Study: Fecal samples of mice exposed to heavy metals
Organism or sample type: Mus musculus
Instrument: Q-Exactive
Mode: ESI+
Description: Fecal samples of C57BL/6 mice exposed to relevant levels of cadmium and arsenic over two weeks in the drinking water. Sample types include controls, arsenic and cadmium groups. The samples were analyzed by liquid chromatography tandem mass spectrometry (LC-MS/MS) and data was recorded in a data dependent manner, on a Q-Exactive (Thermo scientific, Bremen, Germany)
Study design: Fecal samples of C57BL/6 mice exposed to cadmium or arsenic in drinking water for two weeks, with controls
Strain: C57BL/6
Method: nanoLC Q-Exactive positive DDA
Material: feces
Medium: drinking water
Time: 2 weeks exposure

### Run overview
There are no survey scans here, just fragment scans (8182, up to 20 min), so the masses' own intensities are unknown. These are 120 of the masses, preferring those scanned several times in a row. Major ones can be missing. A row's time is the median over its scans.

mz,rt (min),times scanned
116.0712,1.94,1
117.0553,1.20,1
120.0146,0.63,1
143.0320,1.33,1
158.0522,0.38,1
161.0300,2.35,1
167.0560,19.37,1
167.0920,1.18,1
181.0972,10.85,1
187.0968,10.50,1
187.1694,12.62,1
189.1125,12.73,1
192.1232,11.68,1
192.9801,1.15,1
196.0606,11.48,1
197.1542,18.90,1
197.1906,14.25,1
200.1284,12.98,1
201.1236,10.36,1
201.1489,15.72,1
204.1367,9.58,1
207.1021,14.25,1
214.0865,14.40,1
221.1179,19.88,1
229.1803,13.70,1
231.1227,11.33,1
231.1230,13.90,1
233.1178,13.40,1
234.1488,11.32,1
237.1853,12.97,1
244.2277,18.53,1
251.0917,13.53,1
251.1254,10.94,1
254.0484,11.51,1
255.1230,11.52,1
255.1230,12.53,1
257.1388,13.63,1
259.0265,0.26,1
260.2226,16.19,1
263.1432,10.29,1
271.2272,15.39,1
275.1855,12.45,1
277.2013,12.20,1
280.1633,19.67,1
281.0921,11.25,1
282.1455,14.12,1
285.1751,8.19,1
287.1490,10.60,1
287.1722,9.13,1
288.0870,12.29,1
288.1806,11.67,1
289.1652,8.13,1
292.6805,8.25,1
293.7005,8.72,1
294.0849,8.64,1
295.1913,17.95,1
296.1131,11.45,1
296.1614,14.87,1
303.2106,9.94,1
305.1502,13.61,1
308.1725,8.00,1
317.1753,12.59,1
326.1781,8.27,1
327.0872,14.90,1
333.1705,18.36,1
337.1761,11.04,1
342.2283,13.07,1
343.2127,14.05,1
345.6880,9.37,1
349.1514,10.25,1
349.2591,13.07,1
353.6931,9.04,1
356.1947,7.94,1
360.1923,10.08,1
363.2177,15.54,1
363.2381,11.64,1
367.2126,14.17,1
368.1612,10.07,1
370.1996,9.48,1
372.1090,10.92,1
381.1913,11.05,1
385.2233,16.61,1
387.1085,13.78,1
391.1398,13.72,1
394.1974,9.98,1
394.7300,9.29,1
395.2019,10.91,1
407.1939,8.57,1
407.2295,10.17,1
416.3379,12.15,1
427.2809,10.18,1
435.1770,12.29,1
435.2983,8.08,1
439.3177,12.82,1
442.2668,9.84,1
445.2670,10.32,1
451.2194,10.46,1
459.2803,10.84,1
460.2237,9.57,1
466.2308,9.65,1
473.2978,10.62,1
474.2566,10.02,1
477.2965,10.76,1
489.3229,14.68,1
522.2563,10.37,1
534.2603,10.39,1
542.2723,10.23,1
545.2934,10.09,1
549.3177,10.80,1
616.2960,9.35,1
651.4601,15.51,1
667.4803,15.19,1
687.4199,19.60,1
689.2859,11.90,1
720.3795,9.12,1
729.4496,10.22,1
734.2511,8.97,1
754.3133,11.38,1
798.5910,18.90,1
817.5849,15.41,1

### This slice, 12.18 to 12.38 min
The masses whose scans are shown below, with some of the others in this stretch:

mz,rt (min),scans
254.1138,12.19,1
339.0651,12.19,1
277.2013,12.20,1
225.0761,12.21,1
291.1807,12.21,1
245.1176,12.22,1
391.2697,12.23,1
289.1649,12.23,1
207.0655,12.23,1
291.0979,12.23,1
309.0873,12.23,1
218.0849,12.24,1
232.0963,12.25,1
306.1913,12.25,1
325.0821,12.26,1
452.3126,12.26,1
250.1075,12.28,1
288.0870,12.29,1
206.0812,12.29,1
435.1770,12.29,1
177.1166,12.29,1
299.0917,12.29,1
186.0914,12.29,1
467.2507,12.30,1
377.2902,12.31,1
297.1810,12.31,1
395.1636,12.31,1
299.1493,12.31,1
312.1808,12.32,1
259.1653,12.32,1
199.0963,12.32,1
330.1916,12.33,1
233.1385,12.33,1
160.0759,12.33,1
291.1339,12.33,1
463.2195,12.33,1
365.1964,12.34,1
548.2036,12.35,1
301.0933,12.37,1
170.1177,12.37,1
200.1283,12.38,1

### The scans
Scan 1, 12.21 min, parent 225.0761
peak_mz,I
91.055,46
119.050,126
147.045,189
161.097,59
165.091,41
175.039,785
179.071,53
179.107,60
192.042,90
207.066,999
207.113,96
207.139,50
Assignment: Tentative: Sinapic acid (C11H12O5, [M+H]+), COc1cc(C=CC(=O)O)cc(OC)c1O, or a close isomer.
Assigned peaks: 207.066 = C11H11O4+ (H2O lost); 179.071 = C10H11O3+ (CH2O2 lost); 175.039 = C10H7O3+; 147.045 = C9H7O2+ (C2H6O3 lost); 119.050 = C8H7O+; 91.055 = C7H7+

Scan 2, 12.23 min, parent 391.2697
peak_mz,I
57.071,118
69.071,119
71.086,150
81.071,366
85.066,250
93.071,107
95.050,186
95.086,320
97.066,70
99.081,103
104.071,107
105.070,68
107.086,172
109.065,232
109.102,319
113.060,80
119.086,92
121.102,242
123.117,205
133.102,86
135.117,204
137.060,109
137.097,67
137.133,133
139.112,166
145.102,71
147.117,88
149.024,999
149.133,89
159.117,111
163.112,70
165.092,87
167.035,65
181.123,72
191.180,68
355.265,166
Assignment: Best ion formula, uncertain: C20H39O7+. Estimated probability 0.56.
Assigned peaks: 191.180 = C14H23+; 181.123 = C11H17O2+; 167.035 = C8H7O4+; 165.092 = C10H13O2+; 163.112 = C11H15O+; 159.117 = C12H15+; 149.133 = C11H17+; 149.024 = C8H5O3+; 147.117 = C11H15+; 145.102 = C11H13+; 139.112 = C9H15O+; 137.133 = C10H17+; 137.097 = C9H13O+; 137.060 = C8H9O2+; 135.117 = C10H15+; 133.102 = C10H13+; 123.117 = C9H15+; 121.102 = C9H13+; 119.086 = C9H11+; 113.060 = C6H9O2+; 109.102 = C8H13+; 109.065 = C7H9O+; 107.086 = C8H11+; 105.070 = C8H9+; 99.081 = C6H11O+; 97.066 = C6H9O+; 95.086 = C7H11+; 95.050 = C6H7O+; 93.071 = C7H9+; 85.066 = C5H9O+; 81.071 = C6H9+; 71.086 = C5H11+; 69.071 = C5H9+; 57.071 = C4H9+

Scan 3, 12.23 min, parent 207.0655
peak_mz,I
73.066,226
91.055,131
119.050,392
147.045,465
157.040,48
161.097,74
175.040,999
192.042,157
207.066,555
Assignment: Appears at about the same time as scan 1, and together they fit one molecule, C11H12O5, as [M+H]+ there and [M+H-H2O]+ here. That would make the ion C11H11O4+.
Assigned peaks: 207.066 = C11H11O4+ (precursor); 192.042 = C10H8O4+•; 175.040 = C10H7O3+ (CH4O lost); 147.045 = C9H7O2+ (C2H4O2 lost); 119.050 = C8H7O+ (C3H4O3 lost); 91.055 = C7H7+

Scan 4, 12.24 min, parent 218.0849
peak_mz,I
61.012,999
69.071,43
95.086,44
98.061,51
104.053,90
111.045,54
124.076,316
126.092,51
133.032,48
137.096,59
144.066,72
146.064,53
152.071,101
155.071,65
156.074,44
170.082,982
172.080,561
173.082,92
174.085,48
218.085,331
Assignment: Likely formula C9H15NO3S ([M+H]+, ion C9H16NO3S+). Estimated probability 0.77.
Assigned peaks: 218.085 = C9H16NO3S+ (precursor); 172.080 = C8H14NOS+ (CH2O2 lost); 170.082 = C8H12NO3+ (CH4S lost); 155.071 = C8H11O3+ (CH5NS lost); 152.071 = C8H10NO2+; 146.064 = C6H12NOS+ (C3H4O2 lost); 144.066 = C6H10NO3+ (C3H6S lost); 137.096 = C9H13O+ (H3NO2S lost); 133.032 = C5H9O2S+ (C4H7NO lost); 126.092 = C7H12NO+ (C2H4O2S lost); 124.076 = C7H10NO+ (C2H6O2S lost); 111.045 = C6H7O2+; 104.053 = C4H10NS+; 98.061 = C5H8NO+; 95.086 = C7H11+; 69.071 = C5H9+; 61.012 = C2H5S+

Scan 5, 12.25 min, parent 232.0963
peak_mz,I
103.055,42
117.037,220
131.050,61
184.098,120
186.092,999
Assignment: Ion formula C13H14NO3+; adduct and structure open. Estimated probability 0.99.
Possible structures for C13H13NO3 [M+H]+ (probability): 2-(furan-2-ylamino)-3-phenylpropanoic acid, O=C(O)C(Cc1ccccc1)Nc1ccco1: 0.08; O=C(O)C(Cc1ccccc1)N1CC=CC1=O (in silico): 0.04; not listed: 0.88
Assigned peaks: 186.092 = C12H12NO+ (CH2O2 lost); 131.050 = C9H7O+; 103.055 = C8H7+

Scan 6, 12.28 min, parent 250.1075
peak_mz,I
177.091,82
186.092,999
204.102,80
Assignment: Best ion formula, uncertain: C13H16NO4+. Estimated probability 0.71.
Assigned peaks: 204.102 = C12H14NO2+ (CH2O2 lost); 186.092 = C12H12NO+ (CH2O2 + H2O lost); 177.091 = C11H13O2+ (C2H3NO2 lost)

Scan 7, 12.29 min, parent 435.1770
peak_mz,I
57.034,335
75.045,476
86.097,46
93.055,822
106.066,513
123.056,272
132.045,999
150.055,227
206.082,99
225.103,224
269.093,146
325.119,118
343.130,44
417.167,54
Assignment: Likely formula C21H26N2O8 ([M+H]+, ion C21H27N2O8+). Estimated probability 0.84.
Possible structures for C21H26N2O8 [M+H]+ (probability): O=C(Nc1ccc(Cc2ccc(NC(=O)OCC(O)CO)cc2)cc1)OCC(O)CO (in silico): 0.20; O=C(Nc1ccc(Cc2ccc(NC(=O)OC(CO)CO)cc2)cc1)OC(CO)CO: 0.03; not listed: 0.77
Assigned peaks: 417.167 = C21H25N2O7+ (H2O lost); 343.130 = C18H19N2O5+ (C3H8O3 lost); 325.119 = C18H17N2O4+; 269.093 = C15H13N2O3+; 225.103 = C14H13N2O+; 206.082 = C11H12NO3+; 150.055 = C8H8NO2+; 132.045 = C8H6NO+; 123.056 = C6H7N2O+; 106.066 = C7H8N+; 93.055 = C3H9O3+; 86.097 = C5H12N+; 75.045 = C3H7O2+; 57.034 = C3H5O+

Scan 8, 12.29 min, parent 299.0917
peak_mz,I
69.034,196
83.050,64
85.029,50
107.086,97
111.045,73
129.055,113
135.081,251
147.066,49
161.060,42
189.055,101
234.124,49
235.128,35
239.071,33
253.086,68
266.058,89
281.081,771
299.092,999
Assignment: Likely formula C17H14O5 ([M+H]+, ion C17H15O5+). Estimated probability 0.79.
Assigned peaks: 299.092 = C17H15O5+ (precursor); 281.081 = C17H13O4+ (H2O lost); 266.058 = C16H10O4+•; 253.086 = C16H13O3+ (CH2O2 lost); 239.071 = C15H11O3+ (C2H4O2 lost); 189.055 = C11H9O3+; 161.060 = C10H9O2+; 135.081 = C9H11O+; 129.055 = C6H9O3+; 111.045 = C6H7O2+; 85.029 = C4H5O2+; 83.050 = C5H7O+; 69.034 = C4H5O+

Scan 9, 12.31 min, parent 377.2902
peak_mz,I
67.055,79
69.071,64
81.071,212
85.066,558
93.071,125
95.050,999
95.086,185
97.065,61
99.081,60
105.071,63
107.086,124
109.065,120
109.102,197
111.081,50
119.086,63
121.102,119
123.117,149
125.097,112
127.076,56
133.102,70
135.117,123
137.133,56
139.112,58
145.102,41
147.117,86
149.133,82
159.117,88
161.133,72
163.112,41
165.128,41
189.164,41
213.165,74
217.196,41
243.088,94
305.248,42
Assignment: Ion formula C20H41O6+; adduct and structure open. This ion alone may not settle the call. Estimated probability 0.95.
Assigned peaks: 305.248 = C20H33O2+; 189.164 = C14H21+; 165.128 = C11H17O+; 163.112 = C11H15O+; 161.133 = C12H17+; 159.117 = C12H15+; 149.133 = C11H17+; 147.117 = C11H15+; 145.102 = C11H13+; 139.112 = C9H15O+; 137.133 = C10H17+; 135.117 = C10H15+; 133.102 = C10H13+; 127.076 = C7H11O2+; 125.097 = C8H13O+; 123.117 = C9H15+; 121.102 = C9H13+; 119.086 = C9H11+; 111.081 = C7H11O+; 109.102 = C8H13+; 109.065 = C7H9O+; 107.086 = C8H11+; 105.071 = C8H9+; 99.081 = C6H11O+; 97.065 = C6H9O+; 95.086 = C7H11+; 95.050 = C6H7O+; 93.071 = C7H9+; 85.066 = C5H9O+; 81.071 = C6H9+; 69.071 = C5H9+; 67.055 = C5H7+

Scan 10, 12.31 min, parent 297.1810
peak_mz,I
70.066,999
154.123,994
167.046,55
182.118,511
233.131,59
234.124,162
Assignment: Likely formula C15H24N2O4 ([M+H]+, ion C15H25N2O4+). Estimated probability 0.93.
Assigned peaks: 182.118 = C10H16NO2+; 167.046 = C7H7N2O3+; 154.123 = C9H16NO+; 70.066 = C4H8N+

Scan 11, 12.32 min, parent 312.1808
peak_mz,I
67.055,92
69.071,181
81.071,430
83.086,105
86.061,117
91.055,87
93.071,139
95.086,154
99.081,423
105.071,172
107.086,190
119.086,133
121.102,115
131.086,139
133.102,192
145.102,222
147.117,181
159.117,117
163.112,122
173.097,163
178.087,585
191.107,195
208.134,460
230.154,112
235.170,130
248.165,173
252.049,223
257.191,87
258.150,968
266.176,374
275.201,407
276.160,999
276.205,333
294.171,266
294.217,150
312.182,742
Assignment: Ion formula C16H26NO5+; adduct and structure open. Estimated probability 0.99.
Assigned peaks: 312.182 = C16H26NO5+ (precursor); 294.171 = C16H24NO4+ (H2O lost); 276.160 = C16H22NO3+ (2 H2O lost); 266.176 = C15H24NO3+ (CH2O2 lost); 258.150 = C16H20NO2+ (3 H2O lost); 248.165 = C15H22NO2+ (CH2O2 + H2O lost); 235.170 = C15H23O2+ (CH3NO3 lost); 230.154 = C15H20NO+; 208.134 = C12H18NO2+; 191.107 = C12H15O2+; 178.087 = C10H12NO2+; 163.112 = C11H15O+; 159.117 = C12H15+; 147.117 = C11H15+; 145.102 = C11H13+; 133.102 = C10H13+; 131.086 = C10H11+; 121.102 = C9H13+; 119.086 = C9H11+; 107.086 = C8H11+; 105.071 = C8H9+; 99.081 = C6H11O+; 95.086 = C7H11+; 93.071 = C7H9+; 91.055 = C7H7+; 86.061 = C4H8NO+; 83.086 = C6H11+; 81.071 = C6H9+; 69.071 = C5H9+; 67.055 = C5H7+

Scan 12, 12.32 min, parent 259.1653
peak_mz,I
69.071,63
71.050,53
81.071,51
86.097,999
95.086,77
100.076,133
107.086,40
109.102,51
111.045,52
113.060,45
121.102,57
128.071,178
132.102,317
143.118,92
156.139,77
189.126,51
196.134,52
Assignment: Likely formula C12H22N2O4 ([M+H]+, ion C12H23N2O4+). Estimated probability 0.94. Likely class: Carboxylic acids and derivatives.
Assigned peaks: 196.134 = C11H18NO2+ (CH5NO2 lost); 156.139 = C9H18NO+; 143.118 = C7H15N2O+; 132.102 = C6H14NO2+; 128.071 = C6H10NO2+; 121.102 = C9H13+; 113.060 = C6H9O2+; 111.045 = C6H7O2+; 109.102 = C8H13+; 107.086 = C8H11+; 100.076 = C5H10NO+; 95.086 = C7H11+; 86.097 = C5H12N+; 81.071 = C6H9+; 71.050 = C4H7O+; 69.071 = C5H9+

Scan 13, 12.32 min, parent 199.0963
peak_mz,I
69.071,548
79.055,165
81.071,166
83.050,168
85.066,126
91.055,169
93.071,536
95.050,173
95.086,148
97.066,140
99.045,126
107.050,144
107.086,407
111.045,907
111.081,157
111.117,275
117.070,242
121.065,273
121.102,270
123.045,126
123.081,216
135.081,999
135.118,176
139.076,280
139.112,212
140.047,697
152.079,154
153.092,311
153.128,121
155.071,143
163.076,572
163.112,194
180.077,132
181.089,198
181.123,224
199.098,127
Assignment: Ion formula C10H15O4+; adduct and structure open. Estimated probability 1.00.
Assigned peaks: 199.098 = C10H15O4+ (precursor); 163.076 = C10H11O2+ (2 H2O lost); 155.071 = C8H11O3+ (C2H4O lost); 153.092 = C9H13O2+ (CH2O2 lost); 140.047 = C7H8O3+•; 139.076 = C8H11O2+ (C2H4O2 lost); 135.081 = C9H11O+ (CH2O2 + H2O lost); 123.081 = C8H11O+ (C2H4O3 lost); 123.045 = C7H7O2+ (C3H8O2 lost); 121.102 = C9H13+ (CH2O4 lost); 121.065 = C8H9O+ (C2H6O3 lost); 117.070 = C9H9+; 111.117 = C8H15+ (C2O4 lost); 111.081 = C7H11O+ (C3H4O3 lost); 111.045 = C6H7O2+ (C4H8O2 lost); 107.086 = C8H11+ (C2H4O4 lost); 107.050 = C7H7O+ (C3H8O3 lost); 99.045 = C5H7O2+; 97.066 = C6H9O+; 95.086 = C7H11+; 95.050 = C6H7O+; 93.071 = C7H9+; 91.055 = C7H7+; 85.066 = C5H9O+; 83.050 = C5H7O+; 81.071 = C6H9+; 79.055 = C6H7+; 69.071 = C5H9+

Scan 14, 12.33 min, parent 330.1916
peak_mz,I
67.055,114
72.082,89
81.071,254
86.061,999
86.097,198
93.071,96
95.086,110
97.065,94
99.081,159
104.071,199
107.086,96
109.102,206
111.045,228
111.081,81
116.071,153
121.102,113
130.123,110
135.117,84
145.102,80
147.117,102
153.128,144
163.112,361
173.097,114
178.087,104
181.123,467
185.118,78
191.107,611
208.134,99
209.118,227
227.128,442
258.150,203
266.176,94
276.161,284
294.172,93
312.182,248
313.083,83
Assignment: Likely formula C16H27NO6 ([M+H]+, ion C16H28NO6+). Estimated probability 0.93.
Assigned peaks: 312.182 = C16H26NO5+ (H2O lost); 294.172 = C16H24NO4+ (2 H2O lost); 276.161 = C16H22NO3+ (3 H2O lost); 266.176 = C15H24NO3+ (CH2O2 + H2O lost); 258.150 = C16H20NO2+; 227.128 = C12H19O4+; 209.118 = C12H17O3+; 208.134 = C12H18NO2+; 185.118 = C10H17O3+; 181.123 = C11H17O2+; 178.087 = C10H12NO2+; 173.097 = C12H13O+; 163.112 = C11H15O+; 153.128 = C10H17O+; 147.117 = C11H15+; 145.102 = C11H13+; 135.117 = C10H15+; 130.123 = C7H16NO+; 121.102 = C9H13+; 116.071 = C5H10NO2+; 111.081 = C7H11O+; 111.045 = C6H7O2+; 109.102 = C8H13+; 107.086 = C8H11+; 104.071 = C4H10NO2+; 99.081 = C6H11O+; 97.065 = C6H9O+; 95.086 = C7H11+; 93.071 = C7H9+; 86.097 = C5H12N+; 86.061 = C4H8NO+; 81.071 = C6H9+; 72.082 = C4H10N+; 67.055 = C5H7+

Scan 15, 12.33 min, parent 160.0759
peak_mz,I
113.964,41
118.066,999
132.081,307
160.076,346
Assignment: Ion formula C10H10NO+; adduct and structure open. May be an in-source fragment. Estimated probability 1.00.
Assigned peaks: 160.076 = C10H10NO+ (precursor); 132.081 = C9H10N+ (CO lost); 118.066 = C8H8N+ (C2H2O lost)

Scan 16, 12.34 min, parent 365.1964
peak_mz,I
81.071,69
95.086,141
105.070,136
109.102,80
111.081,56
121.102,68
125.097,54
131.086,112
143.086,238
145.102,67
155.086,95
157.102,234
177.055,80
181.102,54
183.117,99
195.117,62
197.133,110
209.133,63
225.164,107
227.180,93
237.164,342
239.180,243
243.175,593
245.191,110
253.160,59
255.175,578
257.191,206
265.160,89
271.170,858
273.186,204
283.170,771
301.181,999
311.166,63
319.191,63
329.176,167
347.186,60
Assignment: Likely formula C20H28O6 ([M+H]+, ion C20H29O6+). Estimated probability 0.95.
Possible structures for C20H28O6 [M+H]+ (probability): gibberellin A44 diacid, C=C1CC23CC1(O)CCC2C1(CO)CCCC(C)(C(=O)O)C1C3C(=O)O: 0.14; not listed: 0.86
Assigned peaks: 347.186 = C20H27O5+ (H2O lost); 329.176 = C20H25O4+ (2 H2O lost); 319.191 = C19H27O4+ (CH2O2 lost); 311.166 = C20H23O3+ (3 H2O lost); 301.181 = C19H25O3+ (CH2O2 + H2O lost); 283.170 = C19H23O2+; 273.186 = C18H25O2+ (C2H4O4 lost); 271.170 = C18H23O2+ (C2H6O4 lost); 265.160 = C19H21O+; 257.191 = C18H25O+; 255.175 = C18H23O+; 253.160 = C18H21O+; 245.191 = C17H25O+; 243.175 = C17H23O+; 239.180 = C18H23+; 237.164 = C18H21+; 227.180 = C17H23+; 225.164 = C17H21+; 197.133 = C15H17+; 195.117 = C15H15+; 183.117 = C14H15+; 181.102 = C14H13+; 177.055 = C10H9O3+; 157.102 = C12H13+; 155.086 = C12H11+; 145.102 = C11H13+; 143.086 = C11H11+; 131.086 = C10H11+; 125.097 = C8H13O+; 121.102 = C9H13+; 111.081 = C7H11O+; 109.102 = C8H13+; 105.070 = C8H9+; 95.086 = C7H11+; 81.071 = C6H9+

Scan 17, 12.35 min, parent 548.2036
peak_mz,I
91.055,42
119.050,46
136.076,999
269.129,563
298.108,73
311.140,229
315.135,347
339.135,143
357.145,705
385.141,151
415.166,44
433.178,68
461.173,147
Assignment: Likely formula C29H29N3O8 ([M+H]+, ion C29H30N3O8+). Estimated probability 0.96.
Possible structures for C29H29N3O8 [M+H]+ (probability): CC(=O)NC1Cc2ccc(cc2)Oc2cc(ccc2O)CC(C(=O)O)N=C(O)C(Cc2ccc(O)cc2)N=C1O: 0.18; CC(=O)NC1Cc2cccc(c2)Oc2cc(ccc2O)CC(C(=O)O)NC(=O)C(Cc2ccc(O)cc2)NC1=O: 0.15; not listed: 0.67
Assigned peaks: 461.173 = C26H25N2O6+ (C3H5NO2 lost); 433.178 = C25H25N2O5+; 415.166 = C25H23N2O4+; 385.141 = C20H21N2O6+; 357.145 = C19H21N2O5+; 339.135 = C19H19N2O4+; 315.135 = C17H19N2O4+; 311.140 = C18H19N2O3+; 298.108 = C17H16NO4+; 269.129 = C16H17N2O2+; 136.076 = C8H10NO+; 119.050 = C8H7O+; 91.055 = C7H7+

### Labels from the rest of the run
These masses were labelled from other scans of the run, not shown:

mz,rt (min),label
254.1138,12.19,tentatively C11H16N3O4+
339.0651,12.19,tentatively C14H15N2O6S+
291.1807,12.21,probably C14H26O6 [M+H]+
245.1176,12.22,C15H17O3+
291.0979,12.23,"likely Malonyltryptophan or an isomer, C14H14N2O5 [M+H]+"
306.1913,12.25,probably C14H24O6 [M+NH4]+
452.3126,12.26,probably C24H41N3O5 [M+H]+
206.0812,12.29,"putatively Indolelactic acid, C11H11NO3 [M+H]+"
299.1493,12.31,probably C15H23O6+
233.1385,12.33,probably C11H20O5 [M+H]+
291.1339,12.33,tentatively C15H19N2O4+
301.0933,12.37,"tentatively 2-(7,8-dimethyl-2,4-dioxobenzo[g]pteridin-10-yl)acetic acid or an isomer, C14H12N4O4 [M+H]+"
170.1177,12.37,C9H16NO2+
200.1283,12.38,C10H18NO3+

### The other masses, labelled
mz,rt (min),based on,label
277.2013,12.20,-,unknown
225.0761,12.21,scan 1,"tentatively Sinapic acid or an isomer, C11H12O5 [M+H]+"
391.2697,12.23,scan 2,tentatively C20H39O7+
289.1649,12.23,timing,probably [M+H]+ of the molecule that gives 306.1913 (C14H24O6)
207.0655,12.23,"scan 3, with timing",probably [M+H-H2O]+ of the molecule that gives 225.0761 (tentatively Sinapic acid or an isomer)
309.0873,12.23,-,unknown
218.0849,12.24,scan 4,probably C9H15NO3S [M+H]+
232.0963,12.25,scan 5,C13H14NO3+
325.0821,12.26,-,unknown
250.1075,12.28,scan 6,tentatively C13H16NO4+
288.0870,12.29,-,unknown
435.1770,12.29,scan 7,probably C21H26N2O8 [M+H]+
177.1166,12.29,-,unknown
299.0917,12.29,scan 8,probably C17H14O5 [M+H]+
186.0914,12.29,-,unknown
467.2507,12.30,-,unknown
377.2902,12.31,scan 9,probably C20H41O6+
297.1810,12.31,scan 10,probably C15H24N2O4 [M+H]+
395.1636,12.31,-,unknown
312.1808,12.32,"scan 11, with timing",probably [M+H-H2O]+ of the molecule that gives 330.1916 (C16H27NO6)
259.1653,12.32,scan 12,probably C12H22N2O4 [M+H]+
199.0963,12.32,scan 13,C10H15O4+
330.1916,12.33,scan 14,probably C16H27NO6 [M+H]+
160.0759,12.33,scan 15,C10H10NO+
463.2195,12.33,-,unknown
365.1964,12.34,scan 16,probably C20H28O6 [M+H]+
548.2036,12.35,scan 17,probably C29H29N3O8 [M+H]+

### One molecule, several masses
- At 12.21 min, 2 masses probably come from one molecule, tentatively Sinapic acid or an isomer (C11H12O5): 225.0761 [M+H]+ and 207.0655 [M+H-H2O]+.
- At 12.25 min, 2 masses probably come from one molecule, C14H24O6: 306.1913 [M+NH4]+ and 289.1649 [M+H]+.
- At 12.33 min, 2 masses probably come from one molecule, C16H27NO6: 330.1916 [M+H]+ and 312.1808 [M+H-H2O]+.